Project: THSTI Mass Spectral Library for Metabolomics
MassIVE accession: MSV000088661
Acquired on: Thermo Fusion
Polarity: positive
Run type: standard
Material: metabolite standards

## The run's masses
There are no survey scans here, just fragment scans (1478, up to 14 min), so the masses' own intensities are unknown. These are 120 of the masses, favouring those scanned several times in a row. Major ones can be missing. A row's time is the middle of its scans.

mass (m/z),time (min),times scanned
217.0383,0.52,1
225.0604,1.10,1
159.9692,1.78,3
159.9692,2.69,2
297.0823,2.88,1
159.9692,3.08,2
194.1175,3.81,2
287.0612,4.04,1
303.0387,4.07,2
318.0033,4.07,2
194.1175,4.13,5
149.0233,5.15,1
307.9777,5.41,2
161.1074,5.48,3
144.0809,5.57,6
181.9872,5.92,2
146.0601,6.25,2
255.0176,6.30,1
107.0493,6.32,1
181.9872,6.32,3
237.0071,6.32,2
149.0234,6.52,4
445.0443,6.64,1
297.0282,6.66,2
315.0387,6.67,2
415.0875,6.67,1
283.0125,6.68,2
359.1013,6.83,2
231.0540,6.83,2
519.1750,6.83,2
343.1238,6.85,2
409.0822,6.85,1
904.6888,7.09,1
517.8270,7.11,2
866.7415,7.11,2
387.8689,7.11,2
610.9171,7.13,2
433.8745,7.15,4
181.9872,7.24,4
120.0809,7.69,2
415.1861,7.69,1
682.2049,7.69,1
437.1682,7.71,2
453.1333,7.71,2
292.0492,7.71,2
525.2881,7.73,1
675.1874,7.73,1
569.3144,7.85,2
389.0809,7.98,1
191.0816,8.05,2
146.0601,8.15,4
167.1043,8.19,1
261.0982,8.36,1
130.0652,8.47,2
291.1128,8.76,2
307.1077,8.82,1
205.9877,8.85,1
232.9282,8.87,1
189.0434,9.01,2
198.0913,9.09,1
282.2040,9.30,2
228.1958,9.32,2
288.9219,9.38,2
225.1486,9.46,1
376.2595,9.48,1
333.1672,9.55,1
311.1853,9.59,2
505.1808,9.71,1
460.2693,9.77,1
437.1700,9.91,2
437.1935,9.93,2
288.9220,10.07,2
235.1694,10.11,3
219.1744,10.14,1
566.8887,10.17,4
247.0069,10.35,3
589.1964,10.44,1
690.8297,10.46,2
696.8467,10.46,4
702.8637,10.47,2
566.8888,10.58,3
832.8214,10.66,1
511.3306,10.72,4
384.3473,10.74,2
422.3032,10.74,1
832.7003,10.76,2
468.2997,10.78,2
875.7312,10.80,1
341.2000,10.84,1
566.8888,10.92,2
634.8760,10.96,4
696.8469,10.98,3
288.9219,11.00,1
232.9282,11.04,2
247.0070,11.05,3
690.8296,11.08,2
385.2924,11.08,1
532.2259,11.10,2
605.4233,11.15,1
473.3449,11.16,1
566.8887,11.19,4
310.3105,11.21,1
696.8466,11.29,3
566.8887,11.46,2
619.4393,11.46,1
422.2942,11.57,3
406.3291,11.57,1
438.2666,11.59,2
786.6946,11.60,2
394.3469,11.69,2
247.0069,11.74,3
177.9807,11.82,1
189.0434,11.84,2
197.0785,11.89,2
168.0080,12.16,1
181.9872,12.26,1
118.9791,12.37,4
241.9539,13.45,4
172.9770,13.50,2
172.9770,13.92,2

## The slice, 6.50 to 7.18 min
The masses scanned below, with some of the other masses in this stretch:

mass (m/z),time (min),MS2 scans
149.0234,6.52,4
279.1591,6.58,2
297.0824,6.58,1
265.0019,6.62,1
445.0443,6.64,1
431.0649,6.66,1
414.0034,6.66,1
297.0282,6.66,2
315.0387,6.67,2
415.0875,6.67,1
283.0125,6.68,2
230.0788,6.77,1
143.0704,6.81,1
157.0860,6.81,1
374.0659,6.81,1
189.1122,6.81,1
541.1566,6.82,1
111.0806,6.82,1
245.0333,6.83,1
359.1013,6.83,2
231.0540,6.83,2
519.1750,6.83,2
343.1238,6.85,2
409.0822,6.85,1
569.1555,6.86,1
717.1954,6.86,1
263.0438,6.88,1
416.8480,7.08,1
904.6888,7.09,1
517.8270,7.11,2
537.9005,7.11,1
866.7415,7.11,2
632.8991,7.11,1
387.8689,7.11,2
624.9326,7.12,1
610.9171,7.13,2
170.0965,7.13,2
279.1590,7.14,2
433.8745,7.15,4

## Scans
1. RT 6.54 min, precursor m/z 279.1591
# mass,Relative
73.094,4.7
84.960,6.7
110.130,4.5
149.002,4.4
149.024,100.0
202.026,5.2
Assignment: Likely formula C16H22O4 ([M+H]+, ion C16H23O4+).
Peak assignments: 149.024: C8H5O3+

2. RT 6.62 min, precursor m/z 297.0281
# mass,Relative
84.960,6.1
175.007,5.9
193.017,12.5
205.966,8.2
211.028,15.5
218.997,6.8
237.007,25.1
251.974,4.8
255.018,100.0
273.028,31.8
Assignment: Reads as metal adduct ion.

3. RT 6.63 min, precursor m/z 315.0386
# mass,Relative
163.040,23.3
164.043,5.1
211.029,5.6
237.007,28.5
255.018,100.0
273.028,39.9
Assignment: Mass differences fit C2H2O to 273.028, C2H4O2 to 255.018.

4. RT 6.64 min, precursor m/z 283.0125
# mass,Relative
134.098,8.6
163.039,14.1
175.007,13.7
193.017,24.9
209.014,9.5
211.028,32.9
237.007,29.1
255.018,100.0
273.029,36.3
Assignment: Reads as metal adduct ion.

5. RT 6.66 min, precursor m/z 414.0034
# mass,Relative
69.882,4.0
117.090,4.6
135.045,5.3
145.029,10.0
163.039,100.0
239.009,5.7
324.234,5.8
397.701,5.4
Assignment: Unknown.

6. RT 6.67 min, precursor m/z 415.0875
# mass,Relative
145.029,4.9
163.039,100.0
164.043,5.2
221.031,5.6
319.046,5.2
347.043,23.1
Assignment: Candidate ion formulas, none certain: C14H21N2NaO9P+, score 0.36.

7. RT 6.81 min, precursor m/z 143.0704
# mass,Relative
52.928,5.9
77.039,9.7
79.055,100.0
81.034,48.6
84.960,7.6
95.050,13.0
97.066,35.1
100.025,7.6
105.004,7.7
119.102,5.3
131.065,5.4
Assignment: Likely formula C7H10O3 ([M+H]+, ion C7H11O3+).
Peak assignments: 77.039: C6H5+ | 79.055: C6H7+ (CH2O2 + H2O lost) | 81.034: C5H5O+ (C2H6O2 lost) | 95.050: C6H7O+ (CH4O2 lost) | 97.066: C6H9O+ (CH2O2 lost)

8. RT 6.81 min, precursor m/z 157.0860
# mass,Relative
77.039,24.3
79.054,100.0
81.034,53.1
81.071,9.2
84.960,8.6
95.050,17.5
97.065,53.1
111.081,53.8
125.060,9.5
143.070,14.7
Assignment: Composition C8H13O3+; not identified further.
Peak assignments: 77.039: C6H5+ | 79.054: C6H7+ (C2H6O3 lost) | 81.034: C5H5O+ (C3H8O2 lost) | 81.071: C6H9+ (C2H4O3 lost) | 95.050: C6H7O+ (C2H6O2 lost) | 97.065: C6H9O+ (C2H4O2 lost) | 111.081: C7H11O+ (CH2O2 lost) | 125.060: C7H9O2+ (CH4O lost) | 143.070: C7H11O3+ (CH2 lost)

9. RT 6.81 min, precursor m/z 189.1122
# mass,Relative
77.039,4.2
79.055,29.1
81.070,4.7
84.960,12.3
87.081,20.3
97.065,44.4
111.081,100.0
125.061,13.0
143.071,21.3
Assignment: Tentatively Azelaic acid, O=C(O)CCCCCCCC(=O)O or a related isomer (C9H16O4, [M+H]+).
Chance of each structure for C9H16O4 [M+H]+: Azelaic acid, O=C(O)CCCCCCCC(=O)O (36%) | Suberic acid monomethyl ester, COC(=O)CCCCCCC(=O)O (10%) | Dimethyl pimelate, COC(=O)CCCCCC(=O)OC (7%) | something else (47%)
Peak assignments: 77.039: C6H5+ | 79.055: C6H7+ | 81.070: C6H9+ | 87.081: C5H11O+ | 97.065: C6H9O+ (C3H8O3 lost) | 111.081: C7H11O+ (C2H6O3 lost) | 125.061: C7H9O2+ | 143.071: C7H11O3+ (C2H6O lost)

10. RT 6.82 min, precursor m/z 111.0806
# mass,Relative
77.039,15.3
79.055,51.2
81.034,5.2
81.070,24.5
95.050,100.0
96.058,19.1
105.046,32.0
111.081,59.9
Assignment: Likely formula C7H10O ([M+H]+, ion C7H11O+).
Chance of each structure for C7H10O [M+H]+: 3-methoxycyclohexa-1,4-diene, COC1C=CCC=C1 (12%) | 3-(methoxymethylidene)cyclopentene, COC=C1C=CCC1 (5%) | 6-methoxyhex-2-en-4-yne, CC=CC#CCOC (5%) | 2,3,5-Trimethylfuran, Cc1cc(C)c(C)o1 (4%) | something else (74%)
Peak assignments: 77.039: C6H5+ | 79.055: C6H7+ (CH4O lost) | 81.034: C5H5O+ (C2H6 lost) | 81.070: C6H9+ (CH2O lost) | 95.050: C6H7O+ (CH4 lost) | 111.081: precursor

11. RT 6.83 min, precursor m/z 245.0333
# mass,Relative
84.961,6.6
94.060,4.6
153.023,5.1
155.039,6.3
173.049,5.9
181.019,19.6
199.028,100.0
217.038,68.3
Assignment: Mass differences fit CO to 217.038, CH2O2 to 199.028, CH2O2 + H2O to 181.019.

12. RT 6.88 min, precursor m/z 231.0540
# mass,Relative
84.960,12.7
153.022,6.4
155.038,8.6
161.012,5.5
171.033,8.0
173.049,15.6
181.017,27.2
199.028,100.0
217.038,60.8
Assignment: Reads as metal adduct ion.

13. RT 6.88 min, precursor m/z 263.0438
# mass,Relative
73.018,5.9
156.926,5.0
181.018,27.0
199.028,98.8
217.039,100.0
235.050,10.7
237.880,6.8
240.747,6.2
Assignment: Mass differences fit CO to 235.050, CH2O2 to 217.039, CH2O2 + H2O to 199.028.

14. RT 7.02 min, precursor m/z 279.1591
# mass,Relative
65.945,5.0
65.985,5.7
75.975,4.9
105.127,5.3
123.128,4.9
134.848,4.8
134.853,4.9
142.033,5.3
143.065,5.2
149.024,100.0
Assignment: Likely formula C16H22O4 ([M+H]+, ion C16H23O4+).
Peak assignments: 149.024: C8H5O3+

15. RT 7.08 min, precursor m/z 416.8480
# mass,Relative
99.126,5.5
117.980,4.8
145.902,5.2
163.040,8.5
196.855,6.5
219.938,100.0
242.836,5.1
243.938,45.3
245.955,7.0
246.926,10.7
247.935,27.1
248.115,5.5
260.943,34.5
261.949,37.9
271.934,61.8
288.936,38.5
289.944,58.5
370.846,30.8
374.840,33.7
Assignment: Reads as inorganic or metal-containing ion.

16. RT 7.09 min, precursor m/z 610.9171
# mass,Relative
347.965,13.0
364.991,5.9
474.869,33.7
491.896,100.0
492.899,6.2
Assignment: Reads as inorganic or metal-containing ion.

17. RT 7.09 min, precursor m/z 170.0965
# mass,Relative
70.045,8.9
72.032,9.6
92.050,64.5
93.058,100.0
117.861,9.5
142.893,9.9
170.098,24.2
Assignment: Composition C12H12N+; not identified further. Likely class: Benzene and substituted derivatives.
Peak assignments: 92.050: C6H6N+ (C6H6 lost) | 93.058: C6H7N+• | 170.098: precursor

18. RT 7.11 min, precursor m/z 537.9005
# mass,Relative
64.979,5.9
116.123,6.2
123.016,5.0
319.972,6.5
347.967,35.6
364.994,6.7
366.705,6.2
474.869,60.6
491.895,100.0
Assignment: Reads as inorganic or metal-containing ion.

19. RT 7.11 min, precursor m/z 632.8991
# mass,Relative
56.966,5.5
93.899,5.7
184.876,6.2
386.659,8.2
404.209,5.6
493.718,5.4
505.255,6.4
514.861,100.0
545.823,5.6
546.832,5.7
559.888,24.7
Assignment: Reads as inorganic or metal-containing ion.

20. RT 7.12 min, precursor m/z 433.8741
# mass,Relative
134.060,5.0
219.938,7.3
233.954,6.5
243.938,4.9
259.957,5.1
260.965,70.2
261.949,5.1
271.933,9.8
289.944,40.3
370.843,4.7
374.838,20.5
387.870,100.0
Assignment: Reads as inorganic or metal-containing ion.

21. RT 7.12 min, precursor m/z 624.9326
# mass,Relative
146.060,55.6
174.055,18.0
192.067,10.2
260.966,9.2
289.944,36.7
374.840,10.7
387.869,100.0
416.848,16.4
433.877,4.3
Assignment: Reads as inorganic or metal-containing ion.

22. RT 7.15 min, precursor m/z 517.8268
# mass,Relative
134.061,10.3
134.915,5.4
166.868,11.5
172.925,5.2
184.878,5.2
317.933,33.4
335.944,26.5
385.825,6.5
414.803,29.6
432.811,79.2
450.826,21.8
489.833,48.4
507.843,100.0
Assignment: Reads as inorganic or metal-containing ion.

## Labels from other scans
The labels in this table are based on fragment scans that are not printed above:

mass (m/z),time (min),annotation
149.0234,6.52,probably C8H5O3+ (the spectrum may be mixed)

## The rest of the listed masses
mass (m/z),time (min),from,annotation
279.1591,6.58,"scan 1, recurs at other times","probably C16H22O4 [M+H]+ (perhaps background, or a peak's tail)"
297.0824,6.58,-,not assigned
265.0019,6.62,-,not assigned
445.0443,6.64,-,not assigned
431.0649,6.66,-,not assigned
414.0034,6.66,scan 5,not assigned
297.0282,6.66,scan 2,probably a metal adduct ion
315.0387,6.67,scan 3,not assigned
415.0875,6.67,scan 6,not assigned
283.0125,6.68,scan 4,probably a metal adduct ion
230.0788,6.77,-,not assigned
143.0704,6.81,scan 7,probably C7H10O3 [M+H]+
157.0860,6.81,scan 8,C8H13O3+
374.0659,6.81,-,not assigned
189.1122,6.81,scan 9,"tentatively Azelaic acid or an isomer, C9H16O4 [M+H]+"
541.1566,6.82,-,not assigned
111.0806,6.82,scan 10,probably C7H10O [M+H]+
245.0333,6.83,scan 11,not assigned
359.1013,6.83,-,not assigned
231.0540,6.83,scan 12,probably a metal adduct ion
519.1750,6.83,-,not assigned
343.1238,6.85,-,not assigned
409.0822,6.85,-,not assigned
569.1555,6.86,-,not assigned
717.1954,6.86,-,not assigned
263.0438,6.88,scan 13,not assigned
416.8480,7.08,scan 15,probably an inorganic or metal-containing ion
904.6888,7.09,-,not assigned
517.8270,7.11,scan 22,probably an inorganic or metal-containing ion
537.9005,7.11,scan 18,probably an inorganic or metal-containing ion
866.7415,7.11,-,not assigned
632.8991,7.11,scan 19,probably an inorganic or metal-containing ion
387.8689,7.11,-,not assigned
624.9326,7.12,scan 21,probably an inorganic or metal-containing ion
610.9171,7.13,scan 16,probably an inorganic or metal-containing ion
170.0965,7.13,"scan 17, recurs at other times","C12H12N+ (perhaps background, or a peak's tail)"
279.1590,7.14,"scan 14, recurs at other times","probably C16H22O4 [M+H]+ (perhaps background, or a peak's tail)"
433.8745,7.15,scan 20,probably an inorganic or metal-containing ion